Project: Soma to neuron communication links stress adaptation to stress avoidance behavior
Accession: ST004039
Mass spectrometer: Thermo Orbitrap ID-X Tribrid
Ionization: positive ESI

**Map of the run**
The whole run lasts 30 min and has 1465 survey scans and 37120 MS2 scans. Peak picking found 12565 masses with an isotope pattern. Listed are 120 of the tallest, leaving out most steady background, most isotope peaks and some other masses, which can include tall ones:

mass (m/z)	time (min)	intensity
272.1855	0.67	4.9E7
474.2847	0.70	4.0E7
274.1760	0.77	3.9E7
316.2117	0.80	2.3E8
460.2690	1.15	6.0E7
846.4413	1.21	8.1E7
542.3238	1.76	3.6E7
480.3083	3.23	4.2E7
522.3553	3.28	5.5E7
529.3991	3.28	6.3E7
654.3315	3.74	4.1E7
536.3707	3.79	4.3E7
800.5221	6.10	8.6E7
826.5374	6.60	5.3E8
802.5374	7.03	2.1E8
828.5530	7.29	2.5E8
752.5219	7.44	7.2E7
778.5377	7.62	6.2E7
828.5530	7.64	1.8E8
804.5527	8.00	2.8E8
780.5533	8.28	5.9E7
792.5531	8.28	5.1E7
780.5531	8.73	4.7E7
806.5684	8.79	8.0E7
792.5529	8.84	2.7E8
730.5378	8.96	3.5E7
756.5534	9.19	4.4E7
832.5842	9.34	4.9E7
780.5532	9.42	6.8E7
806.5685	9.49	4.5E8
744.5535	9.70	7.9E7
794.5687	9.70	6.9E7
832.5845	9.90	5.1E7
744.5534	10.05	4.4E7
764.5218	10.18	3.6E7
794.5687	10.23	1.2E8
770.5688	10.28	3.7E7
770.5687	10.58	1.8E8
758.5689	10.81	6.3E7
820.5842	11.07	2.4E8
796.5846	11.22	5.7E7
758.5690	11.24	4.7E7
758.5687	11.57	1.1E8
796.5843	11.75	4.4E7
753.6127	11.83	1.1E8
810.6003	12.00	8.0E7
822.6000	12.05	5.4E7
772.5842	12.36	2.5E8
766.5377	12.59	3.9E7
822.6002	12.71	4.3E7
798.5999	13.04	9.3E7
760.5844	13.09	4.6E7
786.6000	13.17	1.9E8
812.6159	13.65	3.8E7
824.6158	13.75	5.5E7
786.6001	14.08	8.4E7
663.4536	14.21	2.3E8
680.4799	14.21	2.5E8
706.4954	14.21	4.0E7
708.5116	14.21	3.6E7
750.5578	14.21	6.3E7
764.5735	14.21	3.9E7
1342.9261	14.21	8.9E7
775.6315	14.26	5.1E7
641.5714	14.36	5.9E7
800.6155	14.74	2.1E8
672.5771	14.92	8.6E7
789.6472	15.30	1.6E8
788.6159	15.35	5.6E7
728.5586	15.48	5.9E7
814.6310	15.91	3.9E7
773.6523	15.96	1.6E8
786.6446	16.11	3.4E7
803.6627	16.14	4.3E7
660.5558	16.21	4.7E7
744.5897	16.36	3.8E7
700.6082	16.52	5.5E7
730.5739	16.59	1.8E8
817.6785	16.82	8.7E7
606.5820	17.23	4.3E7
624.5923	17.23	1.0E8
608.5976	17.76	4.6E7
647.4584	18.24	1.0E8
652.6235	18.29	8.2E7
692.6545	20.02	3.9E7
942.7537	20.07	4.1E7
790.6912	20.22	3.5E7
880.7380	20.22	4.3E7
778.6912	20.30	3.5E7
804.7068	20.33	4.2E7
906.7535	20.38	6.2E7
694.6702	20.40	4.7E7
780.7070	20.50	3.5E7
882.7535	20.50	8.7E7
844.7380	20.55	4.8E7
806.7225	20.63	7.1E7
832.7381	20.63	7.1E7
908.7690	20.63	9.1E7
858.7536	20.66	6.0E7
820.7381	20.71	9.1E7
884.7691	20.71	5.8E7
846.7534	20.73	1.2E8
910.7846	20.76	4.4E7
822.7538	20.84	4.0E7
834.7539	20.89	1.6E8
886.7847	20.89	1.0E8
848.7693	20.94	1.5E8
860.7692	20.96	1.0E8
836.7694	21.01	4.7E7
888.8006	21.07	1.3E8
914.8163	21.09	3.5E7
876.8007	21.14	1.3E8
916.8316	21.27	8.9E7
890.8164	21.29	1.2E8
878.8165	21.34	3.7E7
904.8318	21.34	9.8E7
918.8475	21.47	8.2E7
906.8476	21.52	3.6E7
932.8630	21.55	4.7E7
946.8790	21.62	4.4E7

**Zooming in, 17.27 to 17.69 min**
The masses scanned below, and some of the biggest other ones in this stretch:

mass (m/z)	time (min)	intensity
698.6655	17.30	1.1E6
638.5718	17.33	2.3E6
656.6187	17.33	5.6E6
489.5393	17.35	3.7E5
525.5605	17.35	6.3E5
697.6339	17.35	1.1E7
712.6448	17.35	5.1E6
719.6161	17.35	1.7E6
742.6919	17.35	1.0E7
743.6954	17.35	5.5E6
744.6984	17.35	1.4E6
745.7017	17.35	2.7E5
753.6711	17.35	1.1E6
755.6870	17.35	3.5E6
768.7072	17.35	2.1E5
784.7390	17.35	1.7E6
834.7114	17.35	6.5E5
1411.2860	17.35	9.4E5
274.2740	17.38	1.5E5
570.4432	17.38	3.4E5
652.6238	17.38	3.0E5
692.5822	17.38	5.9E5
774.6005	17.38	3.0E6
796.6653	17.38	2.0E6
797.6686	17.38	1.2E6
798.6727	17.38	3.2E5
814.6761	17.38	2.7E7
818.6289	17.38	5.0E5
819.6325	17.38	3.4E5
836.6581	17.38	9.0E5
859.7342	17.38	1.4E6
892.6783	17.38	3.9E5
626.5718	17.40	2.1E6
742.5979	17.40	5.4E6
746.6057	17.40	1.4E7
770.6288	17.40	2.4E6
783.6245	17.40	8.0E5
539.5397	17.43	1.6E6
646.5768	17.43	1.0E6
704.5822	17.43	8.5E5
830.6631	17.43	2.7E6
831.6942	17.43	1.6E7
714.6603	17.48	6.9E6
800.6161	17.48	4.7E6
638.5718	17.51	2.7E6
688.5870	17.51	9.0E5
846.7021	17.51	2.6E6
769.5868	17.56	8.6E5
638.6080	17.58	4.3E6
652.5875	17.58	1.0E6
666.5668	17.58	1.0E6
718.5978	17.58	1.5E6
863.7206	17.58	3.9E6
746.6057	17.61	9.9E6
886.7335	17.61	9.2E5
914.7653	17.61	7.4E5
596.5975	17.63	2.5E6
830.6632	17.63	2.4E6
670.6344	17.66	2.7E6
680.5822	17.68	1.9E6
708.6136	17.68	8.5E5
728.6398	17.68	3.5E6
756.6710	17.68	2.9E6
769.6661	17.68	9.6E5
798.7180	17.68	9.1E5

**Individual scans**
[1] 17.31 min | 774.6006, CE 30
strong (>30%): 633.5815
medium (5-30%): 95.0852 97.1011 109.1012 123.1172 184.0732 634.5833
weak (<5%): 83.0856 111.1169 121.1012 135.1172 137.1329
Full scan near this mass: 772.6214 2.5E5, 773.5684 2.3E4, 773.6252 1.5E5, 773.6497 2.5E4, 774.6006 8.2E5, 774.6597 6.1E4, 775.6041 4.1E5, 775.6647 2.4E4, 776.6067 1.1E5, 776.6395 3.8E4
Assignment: Ion formula C43H85NO8P+; adduct and structure open. (p = 1.00).
Peak formulas, by exact mass:
633.5815 C41H77O4+
184.0732 C5H15NO4P+
123.1172 C9H15+
109.1012 C8H13+
97.1011 C7H13+
95.0852 C7H11+

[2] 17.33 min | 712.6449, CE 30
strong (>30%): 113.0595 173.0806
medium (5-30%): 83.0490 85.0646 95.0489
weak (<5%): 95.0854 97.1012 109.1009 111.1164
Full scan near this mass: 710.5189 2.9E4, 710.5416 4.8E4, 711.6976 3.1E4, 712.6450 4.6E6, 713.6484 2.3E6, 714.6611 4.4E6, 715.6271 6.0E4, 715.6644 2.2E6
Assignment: Ion C43H86NO6+, likely [M+NH4]+ of C43H82O6; structure open. (p = 0.88).
Peak formulas, by exact mass:
173.0806 C8H13O4+
113.0595 C6H9O2+
109.1009 C8H13+
97.1012 C7H13+
95.0854 C7H11+
95.0489 C6H7O+
85.0646 C5H9O+
83.0490 C5H7O+

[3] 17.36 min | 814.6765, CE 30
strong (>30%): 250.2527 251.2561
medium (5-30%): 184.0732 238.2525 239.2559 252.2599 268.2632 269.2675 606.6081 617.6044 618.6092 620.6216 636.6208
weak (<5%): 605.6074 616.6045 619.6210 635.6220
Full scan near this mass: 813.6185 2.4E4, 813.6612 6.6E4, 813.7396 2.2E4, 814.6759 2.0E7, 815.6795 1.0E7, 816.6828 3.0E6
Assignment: Likely the lipid HexCer 41:1;O3 (C47H91NO9, [M+H]+). (p = 0.88).
Peak formulas, by exact mass:
636.6208 C45H80O+•
618.6092 C45H78+•
268.2632 C17H34NO+
250.2527 C17H32N+
238.2525 C16H32N+

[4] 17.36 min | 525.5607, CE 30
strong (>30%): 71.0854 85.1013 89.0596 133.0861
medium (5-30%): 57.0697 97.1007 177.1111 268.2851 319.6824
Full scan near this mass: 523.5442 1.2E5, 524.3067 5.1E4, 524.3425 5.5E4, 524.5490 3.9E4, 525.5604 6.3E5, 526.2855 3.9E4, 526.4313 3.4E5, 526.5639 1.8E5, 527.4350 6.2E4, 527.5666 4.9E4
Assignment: Low-mass fragments fit 133.0861 C6H13O3+, 97.1007 C7H13+, 89.0596 C4H9O2+, 85.1013 C6H13+, 71.0854 C5H11+, 57.0697 C4H9+. Often a marker: 133.0861 (polyethylene glycol unit), 89.0596 (polyethylene glycol unit); isomers are possible. No confident formula. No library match.

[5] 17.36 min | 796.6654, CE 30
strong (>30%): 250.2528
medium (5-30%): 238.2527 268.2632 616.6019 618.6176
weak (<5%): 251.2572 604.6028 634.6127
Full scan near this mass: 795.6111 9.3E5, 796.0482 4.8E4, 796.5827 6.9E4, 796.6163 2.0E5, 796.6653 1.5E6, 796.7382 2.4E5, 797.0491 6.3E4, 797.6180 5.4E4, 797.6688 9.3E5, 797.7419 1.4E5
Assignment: Comes out with scan 3, and together they fit one molecule, C47H91NO9, as [M+H]+ there and [M+H-H2O]+ here. So this ion is probably C47H90NO8+.
Peak formulas, by exact mass:
634.6127 C41H80NO3+
618.6176 C41H80NO2+
616.6019 C41H78NO2+
604.6028 C40H78NO2+
268.2632 C17H34NO+
250.2528 C17H32N+
238.2527 C16H32N+

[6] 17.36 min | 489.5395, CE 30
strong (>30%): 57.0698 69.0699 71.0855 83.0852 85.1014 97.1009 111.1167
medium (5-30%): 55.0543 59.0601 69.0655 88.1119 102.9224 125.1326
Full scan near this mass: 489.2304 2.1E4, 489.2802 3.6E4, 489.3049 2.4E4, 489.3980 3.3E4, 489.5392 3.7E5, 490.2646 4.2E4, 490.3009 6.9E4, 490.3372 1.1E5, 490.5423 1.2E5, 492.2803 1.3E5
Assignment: Precursor ion composition C35H69+; no structure assigned.
Peak formulas, by exact mass:
125.1326 C9H17+
111.1167 C8H15+
97.1009 C7H13+
85.1014 C6H13+
83.0852 C6H11+
71.0855 C5H11+
69.0699 C5H9+
57.0698 C4H9+
55.0543 C4H7+

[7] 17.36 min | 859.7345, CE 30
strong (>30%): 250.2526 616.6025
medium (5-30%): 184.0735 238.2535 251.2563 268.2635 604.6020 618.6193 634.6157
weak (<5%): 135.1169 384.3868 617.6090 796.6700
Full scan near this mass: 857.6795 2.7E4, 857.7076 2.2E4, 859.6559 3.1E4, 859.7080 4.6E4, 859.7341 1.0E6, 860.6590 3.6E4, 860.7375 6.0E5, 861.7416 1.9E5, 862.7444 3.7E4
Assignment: Likely the lipid HexCer 43:1;O3 (C49H95NO9, [M+NH4]+). (p = 0.81).
Peak formulas, by exact mass:
604.6020 C40H78NO2+
268.2635 C17H34NO+
250.2526 C17H32N+

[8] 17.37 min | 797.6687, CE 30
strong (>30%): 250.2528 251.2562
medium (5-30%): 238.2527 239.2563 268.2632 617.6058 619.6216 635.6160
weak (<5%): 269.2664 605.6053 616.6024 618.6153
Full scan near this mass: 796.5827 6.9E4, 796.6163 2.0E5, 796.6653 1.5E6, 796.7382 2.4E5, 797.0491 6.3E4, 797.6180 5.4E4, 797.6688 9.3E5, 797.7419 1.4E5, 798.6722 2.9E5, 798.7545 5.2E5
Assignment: [M+H]+ of HexCer 41:2;O2, C47H89NO8. What was isolated is the M+1 isotope of that ion. (p = 0.92)

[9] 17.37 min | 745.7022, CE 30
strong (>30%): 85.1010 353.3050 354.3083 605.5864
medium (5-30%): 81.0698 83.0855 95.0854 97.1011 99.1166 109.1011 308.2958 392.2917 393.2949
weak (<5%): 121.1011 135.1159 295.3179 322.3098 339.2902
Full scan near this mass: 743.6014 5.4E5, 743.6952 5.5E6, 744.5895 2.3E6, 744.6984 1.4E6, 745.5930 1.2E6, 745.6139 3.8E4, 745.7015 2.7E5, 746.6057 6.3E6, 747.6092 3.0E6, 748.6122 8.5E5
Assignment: Low-mass fragments fit 109.1011 C8H13+, 99.1166 C7H15+, 97.1011 C7H13+, 95.0854 C7H11+, 85.1010 C6H13+, 83.0855 C6H11+, 81.0698 C6H9+. No confident formula. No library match. The spectrum may be mixed.

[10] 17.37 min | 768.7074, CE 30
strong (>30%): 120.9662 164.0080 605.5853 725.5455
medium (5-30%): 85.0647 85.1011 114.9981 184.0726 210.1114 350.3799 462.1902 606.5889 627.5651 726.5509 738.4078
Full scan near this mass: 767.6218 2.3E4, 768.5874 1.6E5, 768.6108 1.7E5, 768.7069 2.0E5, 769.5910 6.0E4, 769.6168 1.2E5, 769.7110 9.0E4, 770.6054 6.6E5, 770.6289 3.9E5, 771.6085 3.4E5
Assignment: Ion formula probably C47H94NO6+. Much of the strong signal is not assigned to this ion. The spectrum may be mixed.

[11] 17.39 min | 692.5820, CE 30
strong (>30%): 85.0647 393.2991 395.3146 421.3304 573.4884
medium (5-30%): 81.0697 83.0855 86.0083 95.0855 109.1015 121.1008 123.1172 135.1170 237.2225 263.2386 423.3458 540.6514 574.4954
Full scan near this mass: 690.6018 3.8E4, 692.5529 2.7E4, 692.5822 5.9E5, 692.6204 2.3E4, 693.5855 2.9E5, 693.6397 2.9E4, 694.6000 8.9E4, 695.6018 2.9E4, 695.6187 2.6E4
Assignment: Ion formula C42H78NO6+; adduct and structure open. (p = 0.99).
Peak formulas, by exact mass:
574.4954 C40H64NO+
573.4884 C40H63NO+•
423.3458 C26H47O4+
421.3304 C26H45O4+
395.3146 C24H43O4+
393.2991 C24H41O4+
135.1170 C10H15+
123.1172 C9H15+
121.1008 C9H13+
109.1015 C8H13+
95.0855 C7H11+
85.0647 C5H9O+
83.0855 C6H11+
81.0697 C6H9+

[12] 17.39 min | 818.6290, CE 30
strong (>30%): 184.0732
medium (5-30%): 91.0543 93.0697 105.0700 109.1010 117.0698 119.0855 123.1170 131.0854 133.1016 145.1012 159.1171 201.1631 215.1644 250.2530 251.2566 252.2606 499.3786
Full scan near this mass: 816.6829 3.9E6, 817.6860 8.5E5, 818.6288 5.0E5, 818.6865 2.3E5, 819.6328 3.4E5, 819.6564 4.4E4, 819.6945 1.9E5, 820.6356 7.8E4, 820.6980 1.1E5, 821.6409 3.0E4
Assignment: Low-mass fragments fit 145.1012 C11H13+, 131.0854 C10H11+, 119.0855 C9H11+, 117.0698 C9H9+, 109.1010 C8H13+, 105.0700 C8H9+, 93.0697 C7H9+, 91.0543 C7H7+. No confident formula. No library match.

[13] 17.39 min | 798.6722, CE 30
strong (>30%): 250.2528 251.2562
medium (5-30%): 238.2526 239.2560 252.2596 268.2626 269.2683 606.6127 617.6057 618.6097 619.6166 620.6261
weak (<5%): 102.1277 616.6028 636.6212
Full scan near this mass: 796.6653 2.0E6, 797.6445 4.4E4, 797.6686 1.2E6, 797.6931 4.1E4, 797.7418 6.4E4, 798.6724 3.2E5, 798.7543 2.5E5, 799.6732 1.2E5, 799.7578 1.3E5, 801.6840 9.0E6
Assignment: A weak lead: HexCer 41:2;O2, C47H89NO8, [M+H]+. What was isolated is the M+2 isotope of that ion. (p = 0.62)

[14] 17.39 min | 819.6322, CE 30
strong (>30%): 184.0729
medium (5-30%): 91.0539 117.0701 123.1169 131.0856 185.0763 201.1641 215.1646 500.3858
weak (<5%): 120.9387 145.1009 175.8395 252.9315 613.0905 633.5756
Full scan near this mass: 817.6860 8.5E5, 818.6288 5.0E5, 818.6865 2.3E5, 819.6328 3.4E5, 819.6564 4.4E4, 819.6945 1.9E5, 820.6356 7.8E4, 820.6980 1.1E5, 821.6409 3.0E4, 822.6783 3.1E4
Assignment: Low-mass fragments fit 131.0856 C10H11+, 123.1169 C9H15+, 91.0539 C7H7+. No confident formula. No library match.

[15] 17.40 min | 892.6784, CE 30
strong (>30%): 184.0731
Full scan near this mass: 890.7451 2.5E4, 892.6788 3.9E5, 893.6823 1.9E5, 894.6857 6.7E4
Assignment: [M+H]+ of PC 44:5, C52H94NO8P. (p = 0.94).
Peak formulas, by exact mass:
184.0731 C5H15NO4P+

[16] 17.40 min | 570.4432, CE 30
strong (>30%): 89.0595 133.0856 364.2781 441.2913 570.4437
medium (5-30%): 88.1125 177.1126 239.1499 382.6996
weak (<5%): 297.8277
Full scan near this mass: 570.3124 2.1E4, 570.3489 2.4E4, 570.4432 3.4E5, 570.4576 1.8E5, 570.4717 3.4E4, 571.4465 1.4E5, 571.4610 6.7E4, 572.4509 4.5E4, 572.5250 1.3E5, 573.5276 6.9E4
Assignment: Low-mass fragments fit 133.0856 C6H13O3+, 89.0595 C4H9O2+. Often a marker: 133.0856 (polyethylene glycol unit), 89.0595 (polyethylene glycol unit); isomers are possible. No confident formula. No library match.

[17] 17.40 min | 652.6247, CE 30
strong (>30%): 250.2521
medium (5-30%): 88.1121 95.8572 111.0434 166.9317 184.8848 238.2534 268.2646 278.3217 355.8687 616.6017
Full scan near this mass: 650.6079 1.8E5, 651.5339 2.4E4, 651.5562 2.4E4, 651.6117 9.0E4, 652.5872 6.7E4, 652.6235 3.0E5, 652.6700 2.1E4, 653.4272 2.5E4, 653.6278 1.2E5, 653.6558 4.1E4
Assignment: Ion C41H82NO4+, likely [M+H]+ of C41H81NO4; structure open. (p = 0.95).
Peak formulas, by exact mass:
616.6017 C41H78NO2+ (loss of 2 H2O)
250.2521 C17H32N+
238.2534 C16H32N+
111.0434 C6H7O2+
88.1121 C5H14N+

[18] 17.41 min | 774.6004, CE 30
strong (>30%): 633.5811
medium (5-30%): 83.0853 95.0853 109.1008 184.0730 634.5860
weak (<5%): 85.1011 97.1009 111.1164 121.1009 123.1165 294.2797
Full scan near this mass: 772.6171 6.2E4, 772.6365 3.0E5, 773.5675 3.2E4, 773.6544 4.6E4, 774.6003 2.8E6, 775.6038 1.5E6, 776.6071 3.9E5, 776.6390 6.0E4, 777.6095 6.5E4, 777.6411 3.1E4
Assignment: Ion formula C43H85NO8P+; adduct and structure open. (p = 1.00). Likely class: Glycerophospholipids.
Peak formulas, by exact mass:
633.5811 C41H77O4+
184.0730 C5H15NO4P+
109.1008 C8H13+
97.1009 C7H13+
95.0853 C7H11+
83.0853 C6H11+

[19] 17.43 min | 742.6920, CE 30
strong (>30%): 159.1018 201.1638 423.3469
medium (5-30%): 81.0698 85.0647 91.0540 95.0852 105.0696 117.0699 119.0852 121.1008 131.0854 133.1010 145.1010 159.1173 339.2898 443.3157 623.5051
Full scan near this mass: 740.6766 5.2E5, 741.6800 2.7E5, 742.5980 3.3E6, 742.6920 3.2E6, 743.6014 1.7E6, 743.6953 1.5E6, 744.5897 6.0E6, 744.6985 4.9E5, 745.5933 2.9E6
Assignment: Low-mass fragments fit 145.1010 C11H13+, 133.1010 C10H13+, 131.0854 C10H11+, 121.1008 C9H13+, 119.0852 C9H11+, 117.0699 C9H9+, 105.0696 C8H9+, 95.0852 C7H11+, 91.0540 C7H7+, 85.0647 C5H9O+, 81.0698 C6H9+. No confident formula. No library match. The spectrum may be mixed.

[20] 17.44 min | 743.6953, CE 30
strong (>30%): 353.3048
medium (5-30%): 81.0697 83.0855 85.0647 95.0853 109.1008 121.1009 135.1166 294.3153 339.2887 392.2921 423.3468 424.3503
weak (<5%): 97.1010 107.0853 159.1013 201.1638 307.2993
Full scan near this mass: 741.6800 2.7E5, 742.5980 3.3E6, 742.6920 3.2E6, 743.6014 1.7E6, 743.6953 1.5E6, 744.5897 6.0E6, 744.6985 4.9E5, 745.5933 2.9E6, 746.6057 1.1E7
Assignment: Low-mass fragments fit 135.1166 C10H15+, 121.1009 C9H13+, 109.1008 C8H13+, 95.0853 C7H11+, 85.0647 C5H9O+, 83.0855 C6H11+, 81.0697 C6H9+. No confident formula. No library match. The spectrum may be mixed.

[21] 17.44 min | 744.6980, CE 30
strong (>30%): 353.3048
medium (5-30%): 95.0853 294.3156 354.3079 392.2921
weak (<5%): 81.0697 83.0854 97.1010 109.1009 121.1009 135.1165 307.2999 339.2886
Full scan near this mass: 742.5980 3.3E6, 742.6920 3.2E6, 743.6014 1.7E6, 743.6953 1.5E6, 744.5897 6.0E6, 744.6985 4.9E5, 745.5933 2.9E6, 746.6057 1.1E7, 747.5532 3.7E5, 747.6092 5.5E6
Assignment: Low-mass fragments fit 95.0853 C7H11+. Formula candidates: C47H90N3O3+ 0.32. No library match. The spectrum may be mixed.

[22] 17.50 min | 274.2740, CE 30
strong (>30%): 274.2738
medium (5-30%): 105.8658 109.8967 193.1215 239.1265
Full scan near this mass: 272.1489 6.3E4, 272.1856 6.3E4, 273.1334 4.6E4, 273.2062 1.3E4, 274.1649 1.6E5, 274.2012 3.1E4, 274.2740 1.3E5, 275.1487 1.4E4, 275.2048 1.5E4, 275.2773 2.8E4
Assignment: Ion formula probably C16H36NO2+. The spectrum may be mixed.

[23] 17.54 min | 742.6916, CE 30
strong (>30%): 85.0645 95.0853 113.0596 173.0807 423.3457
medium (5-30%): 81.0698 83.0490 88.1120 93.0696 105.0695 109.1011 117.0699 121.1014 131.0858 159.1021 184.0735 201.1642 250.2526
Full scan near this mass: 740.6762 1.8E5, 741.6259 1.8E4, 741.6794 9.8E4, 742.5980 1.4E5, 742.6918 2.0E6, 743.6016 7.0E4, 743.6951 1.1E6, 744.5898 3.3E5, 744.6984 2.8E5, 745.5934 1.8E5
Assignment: Formula candidates: C45H92NO6+ 0.69. Assuming C45H92NO6+: fragments: 250.2526 C17H32N+, 201.1642 C15H21+, 173.0807 C8H13O4+, 159.1021 C8H15O3+, 131.0858 C10H11+, 121.1014 C9H13+, 117.0699 C9H9+, 113.0596 C6H9O2+, 109.1011 C8H13+, 105.0695 C8H9+, 95.0853 C7H11+, 93.0696 C7H9+, 85.0645 C5H9O+, 83.0490 C5H7O+, 81.0698 C6H9+. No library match.

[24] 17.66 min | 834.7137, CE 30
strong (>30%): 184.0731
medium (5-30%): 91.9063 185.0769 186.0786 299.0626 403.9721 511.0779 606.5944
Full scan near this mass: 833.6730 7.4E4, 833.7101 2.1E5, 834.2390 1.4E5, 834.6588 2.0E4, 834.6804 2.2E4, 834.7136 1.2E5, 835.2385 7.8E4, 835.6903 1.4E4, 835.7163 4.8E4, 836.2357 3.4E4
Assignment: Reads as siloxane background ion. A better scan would help confirm this. (p = 0.93) The spectrum may be mixed.

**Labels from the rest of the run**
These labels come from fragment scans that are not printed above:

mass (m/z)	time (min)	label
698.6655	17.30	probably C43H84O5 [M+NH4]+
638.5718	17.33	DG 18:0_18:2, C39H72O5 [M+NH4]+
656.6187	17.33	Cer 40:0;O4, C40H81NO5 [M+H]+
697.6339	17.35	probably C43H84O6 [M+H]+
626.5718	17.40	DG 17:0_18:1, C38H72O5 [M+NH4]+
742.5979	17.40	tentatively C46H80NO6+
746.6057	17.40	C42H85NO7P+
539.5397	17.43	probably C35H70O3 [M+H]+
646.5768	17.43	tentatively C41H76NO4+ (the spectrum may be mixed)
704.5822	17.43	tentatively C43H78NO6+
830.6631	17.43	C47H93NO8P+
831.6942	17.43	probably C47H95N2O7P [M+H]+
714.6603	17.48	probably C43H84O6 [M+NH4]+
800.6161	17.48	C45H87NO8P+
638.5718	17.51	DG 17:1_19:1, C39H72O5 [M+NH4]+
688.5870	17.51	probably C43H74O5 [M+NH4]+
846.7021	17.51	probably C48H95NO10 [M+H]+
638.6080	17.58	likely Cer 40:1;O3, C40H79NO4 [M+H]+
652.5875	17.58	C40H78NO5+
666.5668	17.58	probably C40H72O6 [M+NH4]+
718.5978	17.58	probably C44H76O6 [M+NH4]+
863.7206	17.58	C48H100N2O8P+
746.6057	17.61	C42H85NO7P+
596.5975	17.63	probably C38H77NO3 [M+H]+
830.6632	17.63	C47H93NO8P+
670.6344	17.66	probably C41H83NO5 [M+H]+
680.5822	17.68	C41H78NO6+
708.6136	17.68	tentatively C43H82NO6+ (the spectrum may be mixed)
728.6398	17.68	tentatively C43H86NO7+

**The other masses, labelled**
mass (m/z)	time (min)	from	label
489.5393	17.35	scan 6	C35H69+
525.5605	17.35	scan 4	no label
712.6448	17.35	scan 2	probably C43H82O6 [M+NH4]+
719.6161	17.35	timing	probably [M+Na]+ of the molecule that gives 697.6339 (C43H84O6)
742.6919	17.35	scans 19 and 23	no label
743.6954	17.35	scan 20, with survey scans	probably an isotope peak of 742.6919
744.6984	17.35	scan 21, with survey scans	probably an isotope peak of 742.6919
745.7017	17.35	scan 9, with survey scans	probably an isotope peak of 742.6919
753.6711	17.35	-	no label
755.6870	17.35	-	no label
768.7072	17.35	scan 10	tentatively C47H94NO6+ (the spectrum may be mixed)
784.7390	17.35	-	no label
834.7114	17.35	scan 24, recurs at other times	probably a siloxane background ion (perhaps background, or a peak's tail)
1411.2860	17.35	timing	probably [2M+NH4]+ of the molecule that gives 697.6339 (C43H84O6)
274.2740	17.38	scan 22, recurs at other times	tentatively C16H36NO2+ (the spectrum may be mixed) (perhaps background, or a peak's tail)
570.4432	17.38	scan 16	no label
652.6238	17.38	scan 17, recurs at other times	probably C41H81NO4 [M+H]+ (perhaps background, or a peak's tail)
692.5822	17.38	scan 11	C42H78NO6+
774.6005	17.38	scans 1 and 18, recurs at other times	C43H85NO8P+ (perhaps background, or a peak's tail)
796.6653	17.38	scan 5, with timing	probably [M+H-H2O]+ of the molecule that gives 814.6761 (likely HexCer 41:1;O3)
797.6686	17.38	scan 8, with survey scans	probably an isotope peak of 796.6653
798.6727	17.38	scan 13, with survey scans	probably an isotope peak of 796.6653
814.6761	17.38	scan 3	likely HexCer 41:1;O3, C47H91NO9 [M+H]+
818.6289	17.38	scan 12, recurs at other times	no label (perhaps background, or a peak's tail)
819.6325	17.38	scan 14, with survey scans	probably an isotope peak of 818.6289
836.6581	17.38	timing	probably [M+Na]+ of the molecule that gives 814.6761 (likely HexCer 41:1;O3)
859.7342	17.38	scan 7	likely HexCer 43:1;O3, C49H95NO9 [M+NH4]+
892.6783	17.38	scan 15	PC 44:5, C52H94NO8P [M+H]+
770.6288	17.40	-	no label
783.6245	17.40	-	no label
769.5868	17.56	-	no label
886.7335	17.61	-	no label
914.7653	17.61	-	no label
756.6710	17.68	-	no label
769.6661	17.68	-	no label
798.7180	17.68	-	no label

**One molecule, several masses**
- At 17.35 min, 3 masses probably come from one molecule, C43H84O6: 697.6339 [M+H]+, 719.6161 [M+Na]+ and 1411.2860 [2M+NH4]+.
- At 17.38 min, 3 masses probably come from one molecule, likely HexCer 41:1;O3 (C47H91NO9): 814.6761 [M+H]+, 836.6581 [M+Na]+ and 796.6653 [M+H-H2O]+.